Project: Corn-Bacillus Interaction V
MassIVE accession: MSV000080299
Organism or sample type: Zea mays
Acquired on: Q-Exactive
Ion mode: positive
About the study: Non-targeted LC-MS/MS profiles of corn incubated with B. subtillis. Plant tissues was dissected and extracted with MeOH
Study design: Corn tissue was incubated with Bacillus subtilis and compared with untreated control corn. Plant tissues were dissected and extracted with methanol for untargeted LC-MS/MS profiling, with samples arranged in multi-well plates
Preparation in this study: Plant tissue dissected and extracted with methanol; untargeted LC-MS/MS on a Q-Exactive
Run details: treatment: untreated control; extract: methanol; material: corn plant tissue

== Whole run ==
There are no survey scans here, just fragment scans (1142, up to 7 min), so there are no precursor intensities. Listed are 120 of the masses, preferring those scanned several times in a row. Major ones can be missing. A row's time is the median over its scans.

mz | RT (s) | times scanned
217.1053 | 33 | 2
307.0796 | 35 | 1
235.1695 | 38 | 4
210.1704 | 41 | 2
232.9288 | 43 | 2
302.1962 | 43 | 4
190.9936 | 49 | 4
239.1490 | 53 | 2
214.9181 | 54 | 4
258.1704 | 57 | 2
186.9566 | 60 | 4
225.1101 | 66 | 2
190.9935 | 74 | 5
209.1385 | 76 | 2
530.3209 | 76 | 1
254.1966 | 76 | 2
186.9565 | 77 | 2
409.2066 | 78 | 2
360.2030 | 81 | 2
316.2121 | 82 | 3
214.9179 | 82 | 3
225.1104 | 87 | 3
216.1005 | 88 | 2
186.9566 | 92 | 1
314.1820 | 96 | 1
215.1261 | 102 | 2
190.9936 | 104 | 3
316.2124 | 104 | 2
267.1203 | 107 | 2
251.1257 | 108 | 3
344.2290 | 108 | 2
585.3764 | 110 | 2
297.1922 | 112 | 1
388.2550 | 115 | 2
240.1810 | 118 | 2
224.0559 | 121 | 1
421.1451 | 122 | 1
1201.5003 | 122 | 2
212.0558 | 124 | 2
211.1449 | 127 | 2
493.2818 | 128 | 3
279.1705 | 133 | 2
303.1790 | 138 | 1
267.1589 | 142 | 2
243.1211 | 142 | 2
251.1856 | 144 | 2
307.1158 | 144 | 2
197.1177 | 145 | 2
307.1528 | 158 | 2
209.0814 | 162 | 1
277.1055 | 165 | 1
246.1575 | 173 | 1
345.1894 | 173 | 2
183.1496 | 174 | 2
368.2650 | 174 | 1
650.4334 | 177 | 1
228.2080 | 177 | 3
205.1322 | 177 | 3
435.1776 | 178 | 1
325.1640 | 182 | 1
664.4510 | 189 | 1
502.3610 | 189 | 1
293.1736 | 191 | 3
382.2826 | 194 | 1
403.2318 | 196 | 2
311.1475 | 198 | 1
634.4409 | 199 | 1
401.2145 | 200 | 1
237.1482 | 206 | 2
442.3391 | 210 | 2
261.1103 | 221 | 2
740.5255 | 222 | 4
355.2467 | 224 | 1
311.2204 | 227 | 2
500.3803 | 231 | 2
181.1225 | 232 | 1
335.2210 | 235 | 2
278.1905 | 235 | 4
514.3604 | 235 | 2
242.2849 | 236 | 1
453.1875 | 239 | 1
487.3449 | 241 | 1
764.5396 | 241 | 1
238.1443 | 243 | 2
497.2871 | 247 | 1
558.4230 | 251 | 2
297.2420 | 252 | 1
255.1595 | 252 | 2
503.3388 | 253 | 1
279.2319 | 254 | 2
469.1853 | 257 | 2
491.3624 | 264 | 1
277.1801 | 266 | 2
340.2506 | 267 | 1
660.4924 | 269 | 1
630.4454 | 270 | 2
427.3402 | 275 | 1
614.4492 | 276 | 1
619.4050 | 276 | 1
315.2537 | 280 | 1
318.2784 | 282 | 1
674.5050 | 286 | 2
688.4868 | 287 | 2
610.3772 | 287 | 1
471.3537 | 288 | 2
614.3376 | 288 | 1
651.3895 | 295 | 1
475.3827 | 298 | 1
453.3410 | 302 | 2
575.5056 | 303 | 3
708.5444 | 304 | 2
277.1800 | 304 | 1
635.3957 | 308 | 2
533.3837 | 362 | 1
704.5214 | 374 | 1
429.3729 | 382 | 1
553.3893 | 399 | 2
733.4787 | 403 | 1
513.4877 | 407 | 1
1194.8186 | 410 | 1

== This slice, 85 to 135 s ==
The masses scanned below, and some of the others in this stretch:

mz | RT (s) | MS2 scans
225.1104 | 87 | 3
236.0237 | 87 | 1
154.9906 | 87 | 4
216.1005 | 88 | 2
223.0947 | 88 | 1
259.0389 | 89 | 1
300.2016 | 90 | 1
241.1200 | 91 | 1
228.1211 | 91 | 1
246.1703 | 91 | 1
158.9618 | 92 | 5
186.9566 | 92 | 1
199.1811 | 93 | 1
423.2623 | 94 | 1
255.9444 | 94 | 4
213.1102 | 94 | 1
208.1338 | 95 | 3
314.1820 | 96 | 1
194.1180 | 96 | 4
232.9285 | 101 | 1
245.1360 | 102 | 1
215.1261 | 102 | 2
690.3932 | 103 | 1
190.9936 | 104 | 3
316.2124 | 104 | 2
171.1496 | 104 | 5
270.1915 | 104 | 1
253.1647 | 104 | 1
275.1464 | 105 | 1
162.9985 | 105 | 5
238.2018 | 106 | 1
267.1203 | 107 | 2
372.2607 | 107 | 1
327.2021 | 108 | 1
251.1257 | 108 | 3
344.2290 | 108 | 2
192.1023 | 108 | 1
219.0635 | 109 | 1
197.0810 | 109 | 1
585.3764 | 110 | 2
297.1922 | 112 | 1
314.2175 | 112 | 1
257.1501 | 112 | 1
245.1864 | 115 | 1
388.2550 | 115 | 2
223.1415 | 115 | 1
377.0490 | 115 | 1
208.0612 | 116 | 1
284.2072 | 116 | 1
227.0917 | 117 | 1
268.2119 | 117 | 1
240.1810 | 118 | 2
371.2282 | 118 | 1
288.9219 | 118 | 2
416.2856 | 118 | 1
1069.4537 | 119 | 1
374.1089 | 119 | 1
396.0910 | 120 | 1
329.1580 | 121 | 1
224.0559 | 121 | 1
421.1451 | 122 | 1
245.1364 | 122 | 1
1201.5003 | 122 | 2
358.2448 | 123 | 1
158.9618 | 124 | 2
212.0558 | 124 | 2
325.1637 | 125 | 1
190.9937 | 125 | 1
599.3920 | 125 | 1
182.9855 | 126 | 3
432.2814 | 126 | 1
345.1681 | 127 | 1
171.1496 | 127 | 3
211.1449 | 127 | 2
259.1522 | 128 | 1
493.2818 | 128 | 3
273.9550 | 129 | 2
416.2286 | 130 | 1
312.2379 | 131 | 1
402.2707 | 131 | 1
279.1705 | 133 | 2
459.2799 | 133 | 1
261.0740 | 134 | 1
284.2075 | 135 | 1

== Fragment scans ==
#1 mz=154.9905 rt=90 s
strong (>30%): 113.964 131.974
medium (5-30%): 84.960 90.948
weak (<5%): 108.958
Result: Reads as inorganic or metal-containing ion.

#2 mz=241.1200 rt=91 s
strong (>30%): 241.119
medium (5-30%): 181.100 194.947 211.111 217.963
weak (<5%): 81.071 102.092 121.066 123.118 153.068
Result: Mass differences fit C2H4O2 to 181.100. Low-mass fragments fit 123.118 C9H15+, 81.071 C6H9+.

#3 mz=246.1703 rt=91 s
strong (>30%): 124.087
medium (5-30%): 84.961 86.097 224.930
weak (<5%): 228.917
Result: Best ion formula, uncertain: C12H24NO4+. The call may need more than this one scan.

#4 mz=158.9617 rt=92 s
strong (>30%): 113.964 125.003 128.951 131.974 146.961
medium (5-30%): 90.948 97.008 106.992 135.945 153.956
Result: Reads as salt cluster ion.

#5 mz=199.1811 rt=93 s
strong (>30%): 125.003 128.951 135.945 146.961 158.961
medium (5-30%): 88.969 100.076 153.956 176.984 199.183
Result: Best ion formula, uncertain: C11H23N2O+. The call may need more than this one scan. Much of the strong signal is not assigned to this ion.

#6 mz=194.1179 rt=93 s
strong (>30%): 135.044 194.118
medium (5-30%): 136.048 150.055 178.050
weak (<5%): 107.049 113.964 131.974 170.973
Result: C11H16NO2+; most likely C11H15NO2 as [M+H]+. No structure assigned.
Peak assignments: 194.118 C11H16NO2+ precursor; 150.055 C8H8NO2+ loss of C3H8; 135.044 C8H7O2+ loss of C3H9N; 107.049 C7H7O+ loss of C4H9NO

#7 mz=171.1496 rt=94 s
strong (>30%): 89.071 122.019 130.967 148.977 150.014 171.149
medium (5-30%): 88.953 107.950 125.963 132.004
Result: Best ion formula, uncertain: C9H19N2O+. Possibly formed in the source. Much of the strong signal is not assigned to this ion.

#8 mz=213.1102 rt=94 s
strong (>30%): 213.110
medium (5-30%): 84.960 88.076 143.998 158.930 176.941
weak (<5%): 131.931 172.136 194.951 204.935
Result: Low-mass fragments fit 88.076 C4H10NO+.

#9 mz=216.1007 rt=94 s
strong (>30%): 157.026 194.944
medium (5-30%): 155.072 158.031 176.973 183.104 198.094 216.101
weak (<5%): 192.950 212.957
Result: Best ion formula, uncertain: C11H15NNaO2+. This ion alone may not settle the call.

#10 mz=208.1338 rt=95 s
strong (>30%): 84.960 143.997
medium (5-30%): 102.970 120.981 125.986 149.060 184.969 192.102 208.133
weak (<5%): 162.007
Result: Best ion formula, uncertain: C12H18NO2+. Much of the strong signal is not assigned to this ion.

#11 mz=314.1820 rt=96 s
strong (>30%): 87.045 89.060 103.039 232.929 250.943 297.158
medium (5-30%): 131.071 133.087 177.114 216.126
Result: Reads as magnesium adduct ion (MgC14H28NO5+).

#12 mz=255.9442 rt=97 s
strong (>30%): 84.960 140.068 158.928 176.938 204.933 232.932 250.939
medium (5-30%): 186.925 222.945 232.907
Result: Reads as inorganic or metal-containing ion.

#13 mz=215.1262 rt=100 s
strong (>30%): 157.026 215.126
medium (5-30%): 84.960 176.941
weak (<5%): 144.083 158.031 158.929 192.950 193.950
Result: Best ion formula, uncertain: C9H20NaO4+. This ion alone may not settle the call.

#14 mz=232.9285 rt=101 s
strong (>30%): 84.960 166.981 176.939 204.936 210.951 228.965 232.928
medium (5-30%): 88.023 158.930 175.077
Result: Reads as inorganic or metal-containing ion.

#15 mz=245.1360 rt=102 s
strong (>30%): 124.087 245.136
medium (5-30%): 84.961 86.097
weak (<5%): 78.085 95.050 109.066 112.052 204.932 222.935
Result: Low-mass fragments fit 86.097 C5H12N+.

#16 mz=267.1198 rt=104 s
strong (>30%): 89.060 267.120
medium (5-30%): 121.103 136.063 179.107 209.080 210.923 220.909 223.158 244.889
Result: Low-mass fragments fit 89.060 C4H9O2+.

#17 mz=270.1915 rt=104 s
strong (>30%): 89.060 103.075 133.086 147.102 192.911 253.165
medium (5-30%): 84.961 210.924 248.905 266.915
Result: [M+NH4]+ of C11H24O6, probably 2,5,8,11,14-Pentaoxahexadecan-16-ol, COCCOCCOCCOCCOCCO. Likely class: Organooxygen compounds.
Chance of each structure for C11H24O6 [M+NH4]+: 2,5,8,11,14-Pentaoxahexadecan-16-ol, COCCOCCOCCOCCOCCO: 0.79; something else: 0.21
Peak assignments: 253.165 C11H25O6+ loss of NH3; 147.102 C7H15O3+ (*CCOCCOCCOC); 133.086 C6H13O3+; 103.075 C5H11O2+ (*CCOCCOC); 89.060 C4H9O2+

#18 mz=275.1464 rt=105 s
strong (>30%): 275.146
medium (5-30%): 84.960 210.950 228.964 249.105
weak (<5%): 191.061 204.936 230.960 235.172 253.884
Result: Elutes with scan 17, and the two masses fit one molecule, C11H24O6, as [M+NH4]+ there and [M+Na]+ here. That would make the ion C11H24NaO6+.

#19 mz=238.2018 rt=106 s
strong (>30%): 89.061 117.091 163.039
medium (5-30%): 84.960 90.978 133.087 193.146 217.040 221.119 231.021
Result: Best ion formula, uncertain: C11H28NO4+. The call may need more than this one scan. Much of the strong signal is not assigned to this ion.

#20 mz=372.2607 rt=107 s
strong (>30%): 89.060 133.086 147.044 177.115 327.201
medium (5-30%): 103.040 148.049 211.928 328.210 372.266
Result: Best ion formula, uncertain: C16H38NO8+. Likely class: Organooxygen compounds.
Peak assignments: 327.201 C14H31O8+ loss of C2H7N; 177.115 C11H15NO+•; 147.044 C9H7O2+; 133.086 C6H13O3+; 103.040 C4H7O3+; 89.060 C4H9O2+

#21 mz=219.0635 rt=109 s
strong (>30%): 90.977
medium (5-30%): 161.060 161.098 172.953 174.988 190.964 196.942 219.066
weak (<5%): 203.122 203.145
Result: Composition C10H12NaO4+; not identified further. This ion alone may not settle the call. Much of the strong signal is not assigned to this ion.

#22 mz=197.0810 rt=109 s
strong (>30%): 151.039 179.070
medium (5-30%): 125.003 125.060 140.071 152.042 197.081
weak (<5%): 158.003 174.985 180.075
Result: C10H13O4+; most likely C10H12O4 as [M+H]+. No structure assigned. This scan alone may not settle the call.
Peak assignments: 197.081 C10H13O4+ precursor; 179.070 C10H11O3+ loss of H2O; 151.039 C8H7O3+ loss of C2H6O; 125.060 C7H9O2+ loss of C3H4O2

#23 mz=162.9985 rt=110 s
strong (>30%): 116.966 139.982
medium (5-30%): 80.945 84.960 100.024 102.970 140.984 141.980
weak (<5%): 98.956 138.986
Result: Reads as inorganic or metal-containing ion.

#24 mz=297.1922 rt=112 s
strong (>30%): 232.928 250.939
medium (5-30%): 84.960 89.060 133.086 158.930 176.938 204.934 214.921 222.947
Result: C13H29O7+; most likely C13H28O7 as [M+H]+. No structure assigned. Much of the strong signal is not assigned to this ion.

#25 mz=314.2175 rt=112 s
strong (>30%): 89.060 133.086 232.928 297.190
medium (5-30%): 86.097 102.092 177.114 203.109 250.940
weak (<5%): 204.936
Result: Elutes with scan 24, and together they fit one molecule, C13H28O7, as [M+H]+ there and [M+NH4]+ here. Tentatively hexaethylene glycol monomethyl ether, COCCOCCOCCOCCOCCOCCO (C13H28O7, [M+NH4]+).
Chance of each structure for C13H28O7 [M+NH4]+: hexaethylene glycol monomethyl ether, COCCOCCOCCOCCOCCOCCO: 0.53; OCCCOCCOCCOCCOCCOCCO: 0.10; something else: 0.37
Peak assignments: 297.190 C13H29O7+ loss of NH3; 133.086 C6H13O3+; 89.060 C4H9O2+

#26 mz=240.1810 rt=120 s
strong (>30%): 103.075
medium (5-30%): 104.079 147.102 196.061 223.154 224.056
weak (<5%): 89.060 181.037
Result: [M+NH4]+ of C10H22O5: Tetraglyme, COCCOCCOCCOCCOC. Likely class: Organooxygen compounds.
Chance of each structure for C10H22O5 [M+NH4]+: Tetraglyme, COCCOCCOCCOCCOC: 0.98; something else: 0.02
Peak assignments: 223.154 C10H23O5+ loss of NH3; 147.102 C7H15O3+ (*CCOCCOCCOC); 103.075 C5H11O2+ (*CCOCCOC)

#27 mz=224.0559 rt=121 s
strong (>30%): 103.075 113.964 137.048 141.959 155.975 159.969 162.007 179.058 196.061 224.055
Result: Best ion formula, uncertain: C10H10NO5+. Possibly formed in the source. Much of the strong signal is not assigned to this ion.

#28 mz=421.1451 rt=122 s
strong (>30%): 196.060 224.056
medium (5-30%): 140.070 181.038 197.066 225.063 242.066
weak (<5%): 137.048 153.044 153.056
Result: [M+NH4]+ of C16H21NO11; probably COc1ccc2c(c1OC)OC(OC1OC(CO)C(O)C(O)C1O)C(=O)N2O or a near isomer. Likely class: Organooxygen compounds.
Peak assignments: 242.066 C10H12NO6+; 225.063 C10H11NO5+•; 224.056 C10H10NO5+; 196.060 C9H10NO4+; 181.038 C8H7NO4+•

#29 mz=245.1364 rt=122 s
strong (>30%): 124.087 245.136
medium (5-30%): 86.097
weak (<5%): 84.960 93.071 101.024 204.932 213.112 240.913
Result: Appears at about the same time as scan 26, and together they fit one molecule, C10H22O5, as [M+NH4]+ there and [M+Na]+ here. From this scan alone: Low-mass fragments fit 86.097 C5H12N+.

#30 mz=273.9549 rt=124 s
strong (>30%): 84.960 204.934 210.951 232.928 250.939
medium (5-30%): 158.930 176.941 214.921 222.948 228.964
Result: Reads as inorganic or metal-containing ion.

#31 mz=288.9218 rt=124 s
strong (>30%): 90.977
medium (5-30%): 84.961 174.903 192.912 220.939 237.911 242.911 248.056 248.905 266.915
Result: Reads as inorganic or metal-containing ion.

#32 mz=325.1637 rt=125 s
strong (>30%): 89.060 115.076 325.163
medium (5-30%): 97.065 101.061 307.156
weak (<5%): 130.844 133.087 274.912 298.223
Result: Best ion formula, uncertain: C15H26NaO6+.
Peak assignments: 325.163 C15H26NaO6+ precursor; 133.087 C6H13O3+; 115.076 C6H11O2+; 101.061 C5H9O2+; 97.065 C6H9O+; 89.060 C4H9O2+

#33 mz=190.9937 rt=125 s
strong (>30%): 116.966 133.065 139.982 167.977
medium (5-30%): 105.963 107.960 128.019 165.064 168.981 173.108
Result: Reads as inorganic or metal-containing ion.

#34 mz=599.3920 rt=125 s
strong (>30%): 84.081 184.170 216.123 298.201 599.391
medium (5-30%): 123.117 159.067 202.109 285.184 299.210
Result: Best ion formula, uncertain: C31H55N2O9+.
Peak assignments: 599.391 C31H55N2O9+ precursor; 298.201 C16H28NO4+; 285.184 C19H25O2+; 216.123 C10H18NO4+; 202.109 C12H14N2O+•; 184.170 C11H22NO+; 159.067 C10H9NO+•; 123.117 C9H15+; 84.081 C5H10N+

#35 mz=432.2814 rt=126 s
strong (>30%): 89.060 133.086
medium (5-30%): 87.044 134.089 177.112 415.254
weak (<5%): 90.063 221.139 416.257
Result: [M+NH4]+ of C18H38O10, probably Nonaethylene glycol, OCCOCCOCCOCCOCCOCCOCCOCCOCCO. Likely class: Organooxygen compounds.
Chance of each structure for C18H38O10 [M+NH4]+: Nonaethylene glycol, OCCOCCOCCOCCOCCOCCOCCOCCOCCO: 0.88; something else: 0.12
Peak assignments: 415.254 C18H39O10+ loss of NH3; 177.112 C8H17O4+ (*CCOCCOCCOCCO); 133.086 C6H13O3+ (*CCOCCOCCO); 89.060 C4H9O2+ (*CCOCCO); 87.044 C4H7O2+

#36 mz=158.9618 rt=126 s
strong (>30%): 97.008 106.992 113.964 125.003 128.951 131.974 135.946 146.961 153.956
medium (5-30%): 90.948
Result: Reads as salt cluster ion.

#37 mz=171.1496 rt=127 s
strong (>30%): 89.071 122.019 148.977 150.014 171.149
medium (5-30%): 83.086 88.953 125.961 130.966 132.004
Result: Best ion formula, uncertain: C9H19N2O+. The call may need more than this one scan. Much of the strong signal is not assigned to this ion.

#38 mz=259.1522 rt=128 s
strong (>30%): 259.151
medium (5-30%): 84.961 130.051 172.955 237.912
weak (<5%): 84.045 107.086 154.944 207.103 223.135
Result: Low-mass fragments fit 107.086 C8H11+, 84.045 C4H6NO+.

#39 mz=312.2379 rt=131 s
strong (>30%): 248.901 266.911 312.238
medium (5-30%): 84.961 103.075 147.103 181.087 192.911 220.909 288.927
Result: No confident match or formula.

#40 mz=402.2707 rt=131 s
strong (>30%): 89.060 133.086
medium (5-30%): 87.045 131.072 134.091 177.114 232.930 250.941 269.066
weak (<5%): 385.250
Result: C17H40NO9+; most likely C17H36O9 as [M+NH4]+. No structure assigned. Likely class: Organooxygen compounds. This scan alone may not settle the call.
Chance of each structure for C17H36O9 [M+NH4]+: COCCOCCOCCOCCOCCOCCOCCOCCO: 0.09; CC(O)COCCOCCOCCOCCOCCOCCOCCO: 0.03; something else: 0.88
Peak assignments: 177.114 C11H15NO+•; 133.086 C6H13O3+; 89.060 C4H9O2+; 87.045 C4H7O2+

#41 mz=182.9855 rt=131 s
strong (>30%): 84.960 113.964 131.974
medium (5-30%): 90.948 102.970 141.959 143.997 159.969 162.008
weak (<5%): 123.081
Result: Reads as inorganic or metal-containing ion.

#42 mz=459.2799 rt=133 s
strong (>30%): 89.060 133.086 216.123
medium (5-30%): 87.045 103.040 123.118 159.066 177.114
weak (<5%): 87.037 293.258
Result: [M+H]+ of C20H42O11, probably decaethylene glycol, OCCOCCOCCOCCOCCOCCOCCOCCOCCOCCO. Likely class: Organooxygen compounds. This scan alone may not settle the call.
Chance of each structure for C20H42O11 [M+H]+: decaethylene glycol, OCCOCCOCCOCCOCCOCCOCCOCCOCCOCCO: 0.70; something else: 0.30
Peak assignments: 159.066 C7H11O4+; 133.086 C6H13O3+ (*CCOCCOCCO); 103.040 C4H7O3+; 89.060 C4H9O2+ (*CCOCCO); 87.045 C4H7O2+

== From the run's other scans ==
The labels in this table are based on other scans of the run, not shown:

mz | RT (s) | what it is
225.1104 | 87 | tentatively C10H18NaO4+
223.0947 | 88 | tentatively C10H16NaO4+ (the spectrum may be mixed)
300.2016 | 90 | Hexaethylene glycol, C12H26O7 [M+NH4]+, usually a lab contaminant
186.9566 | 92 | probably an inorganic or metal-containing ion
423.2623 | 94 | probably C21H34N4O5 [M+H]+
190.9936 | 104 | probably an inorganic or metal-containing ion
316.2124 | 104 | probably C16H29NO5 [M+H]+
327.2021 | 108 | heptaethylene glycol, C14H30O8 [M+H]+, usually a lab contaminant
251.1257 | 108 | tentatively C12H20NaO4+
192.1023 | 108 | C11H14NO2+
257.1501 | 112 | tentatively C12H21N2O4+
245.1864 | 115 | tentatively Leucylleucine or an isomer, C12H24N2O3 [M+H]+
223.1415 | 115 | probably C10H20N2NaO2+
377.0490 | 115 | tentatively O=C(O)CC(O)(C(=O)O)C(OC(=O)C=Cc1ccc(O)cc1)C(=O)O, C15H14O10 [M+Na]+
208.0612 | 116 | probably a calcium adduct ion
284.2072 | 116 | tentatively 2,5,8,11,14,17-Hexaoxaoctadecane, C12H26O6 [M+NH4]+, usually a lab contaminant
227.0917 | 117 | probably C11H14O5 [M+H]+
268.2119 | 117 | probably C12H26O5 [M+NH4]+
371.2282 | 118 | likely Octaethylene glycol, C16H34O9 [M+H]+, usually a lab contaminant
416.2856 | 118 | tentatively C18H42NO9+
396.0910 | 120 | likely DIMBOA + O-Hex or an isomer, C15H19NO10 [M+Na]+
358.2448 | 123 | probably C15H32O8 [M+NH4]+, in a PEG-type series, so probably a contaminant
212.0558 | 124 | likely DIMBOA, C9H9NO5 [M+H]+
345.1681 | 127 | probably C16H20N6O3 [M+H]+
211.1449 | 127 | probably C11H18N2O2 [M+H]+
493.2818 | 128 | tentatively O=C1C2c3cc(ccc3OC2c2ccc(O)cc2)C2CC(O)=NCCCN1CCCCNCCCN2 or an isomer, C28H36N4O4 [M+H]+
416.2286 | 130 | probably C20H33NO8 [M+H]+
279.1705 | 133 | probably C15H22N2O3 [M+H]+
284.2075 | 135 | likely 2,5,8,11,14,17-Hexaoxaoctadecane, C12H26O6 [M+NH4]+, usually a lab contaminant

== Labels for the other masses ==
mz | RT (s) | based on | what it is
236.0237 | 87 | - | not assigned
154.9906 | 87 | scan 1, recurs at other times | probably an inorganic or metal-containing ion (perhaps background, or a peak's tail)
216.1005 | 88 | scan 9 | tentatively C11H15NNaO2+
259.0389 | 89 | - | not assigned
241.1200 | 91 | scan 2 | not assigned
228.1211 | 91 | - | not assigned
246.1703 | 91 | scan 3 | tentatively C12H24NO4+
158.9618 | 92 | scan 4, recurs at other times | probably a salt cluster ion (perhaps background, or a peak's tail)
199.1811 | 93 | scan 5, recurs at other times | tentatively C11H23N2O+ (the spectrum may be mixed) (perhaps background, or a peak's tail)
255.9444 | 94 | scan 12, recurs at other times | probably an inorganic or metal-containing ion (perhaps background, or a peak's tail)
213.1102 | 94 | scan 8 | not assigned
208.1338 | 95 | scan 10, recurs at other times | tentatively C12H18NO2+ (the spectrum may be mixed) (perhaps background, or a peak's tail)
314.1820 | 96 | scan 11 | probably a magnesium adduct ion
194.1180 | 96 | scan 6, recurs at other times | probably C11H15NO2 [M+H]+ (perhaps background, or a peak's tail)
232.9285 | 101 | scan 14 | probably an inorganic or metal-containing ion
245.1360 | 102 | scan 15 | not assigned
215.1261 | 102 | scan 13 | tentatively C9H20NaO4+
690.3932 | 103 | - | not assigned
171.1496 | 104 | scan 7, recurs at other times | tentatively C9H19N2O+ (the spectrum may be mixed) (perhaps background, or a peak's tail)
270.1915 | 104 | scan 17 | likely 2,5,8,11,14-Pentaoxahexadecan-16-ol, C11H24O6 [M+NH4]+, usually a lab contaminant
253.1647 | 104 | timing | probably [M+H]+ of the molecule that gives 270.1915 (likely 2,5,8,11,14-Pentaoxahexadecan-16-ol), usually a lab contaminant
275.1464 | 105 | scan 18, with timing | probably [M+Na]+ of the molecule that gives 270.1915 (likely 2,5,8,11,14-Pentaoxahexadecan-16-ol), usually a lab contaminant
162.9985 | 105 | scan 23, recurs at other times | probably an inorganic or metal-containing ion (perhaps background, or a peak's tail)
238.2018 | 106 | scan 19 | tentatively C11H28NO4+ (the spectrum may be mixed)
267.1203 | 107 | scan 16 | not assigned
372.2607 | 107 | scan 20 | tentatively C16H38NO8+
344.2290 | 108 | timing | probably [M+NH4]+ of the molecule that gives 327.2021 (heptaethylene glycol), usually a lab contaminant
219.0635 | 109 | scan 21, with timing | probably [M+Na]+ of the molecule that gives 197.0810 (C10H12O4)
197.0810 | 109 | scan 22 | probably C10H12O4 [M+H]+
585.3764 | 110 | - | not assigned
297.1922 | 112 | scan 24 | probably C13H28O7 [M+H]+ (the spectrum may be mixed)
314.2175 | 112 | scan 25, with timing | probably [M+NH4]+ of the molecule that gives 297.1922 (C13H28O7)
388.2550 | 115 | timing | probably [M+NH4]+ of the molecule that gives 371.2282 (likely Octaethylene glycol), usually a lab contaminant
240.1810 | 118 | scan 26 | Tetraglyme, C10H22O5 [M+NH4]+, usually a lab contaminant
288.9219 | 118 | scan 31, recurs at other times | probably an inorganic or metal-containing ion (perhaps background, or a peak's tail)
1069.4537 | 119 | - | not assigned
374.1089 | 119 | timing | probably [M+H]+ of the molecule that gives 396.0910 (likely DIMBOA + O-Hex or an isomer)
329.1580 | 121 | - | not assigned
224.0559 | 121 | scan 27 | tentatively C10H10NO5+ (the spectrum may be mixed)
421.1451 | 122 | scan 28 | likely COc1ccc2c(c1OC)OC(OC1OC(CO)C(O)C(O)C1O)C(=O)N2O or an isomer, C16H21NO11 [M+NH4]+
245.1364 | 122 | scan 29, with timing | probably [M+Na]+ of the molecule that gives 240.1810 (Tetraglyme), usually a lab contaminant
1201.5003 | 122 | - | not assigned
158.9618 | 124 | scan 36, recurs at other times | probably a salt cluster ion (perhaps background, or a peak's tail)
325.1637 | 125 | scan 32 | tentatively C15H26NaO6+
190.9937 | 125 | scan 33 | probably an inorganic or metal-containing ion
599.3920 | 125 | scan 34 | tentatively C31H55N2O9+
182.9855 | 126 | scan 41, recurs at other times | probably an inorganic or metal-containing ion (perhaps background, or a peak's tail)
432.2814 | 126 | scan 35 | likely Nonaethylene glycol, C18H38O10 [M+NH4]+, usually a lab contaminant
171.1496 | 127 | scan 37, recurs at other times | tentatively C9H19N2O+ (the spectrum may be mixed) (perhaps background, or a peak's tail)
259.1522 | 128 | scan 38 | not assigned
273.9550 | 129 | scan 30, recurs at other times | probably an inorganic or metal-containing ion (perhaps background, or a peak's tail)
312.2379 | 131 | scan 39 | not assigned
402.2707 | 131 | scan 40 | probably C17H36O9 [M+NH4]+, in a PEG-type series, so probably a contaminant
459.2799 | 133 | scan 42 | likely decaethylene glycol, C20H42O11 [M+H]+, usually a lab contaminant
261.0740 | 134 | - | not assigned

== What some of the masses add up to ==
- At 104 s, 3 masses probably come from one molecule, likely 2,5,8,11,14-Pentaoxahexadecan-16-ol (C11H24O6), usually a lab contaminant: 270.1915 [M+NH4]+, 253.1647 [M+H]+ and 275.1464 [M+Na]+.
- At 108 s, 2 masses probably come from one molecule, heptaethylene glycol (C14H30O8), usually a lab contaminant: 327.2021 [M+H]+ and 344.2290 [M+NH4]+.
- At 109 s, 2 masses probably come from one molecule, C10H12O4: 197.0810 [M+H]+ and 219.0635 [M+Na]+.
- At 112 s, 2 masses probably come from one molecule, C13H28O7: 297.1922 [M+H]+ and 314.2175 [M+NH4]+.
- At 118 s, 2 masses probably come from one molecule, Tetraglyme (C10H22O5), usually a lab contaminant: 240.1810 [M+NH4]+ and 245.1364 [M+Na]+.
- At 118 s, 2 masses probably come from one molecule, likely Octaethylene glycol (C16H34O9), usually a lab contaminant: 371.2282 [M+H]+ and 388.2550 [M+NH4]+.
- At 120 s, 2 masses probably come from one molecule, likely DIMBOA + O-Hex or an isomer (C15H19NO10): 396.0910 [M+Na]+ and 374.1089 [M+H]+.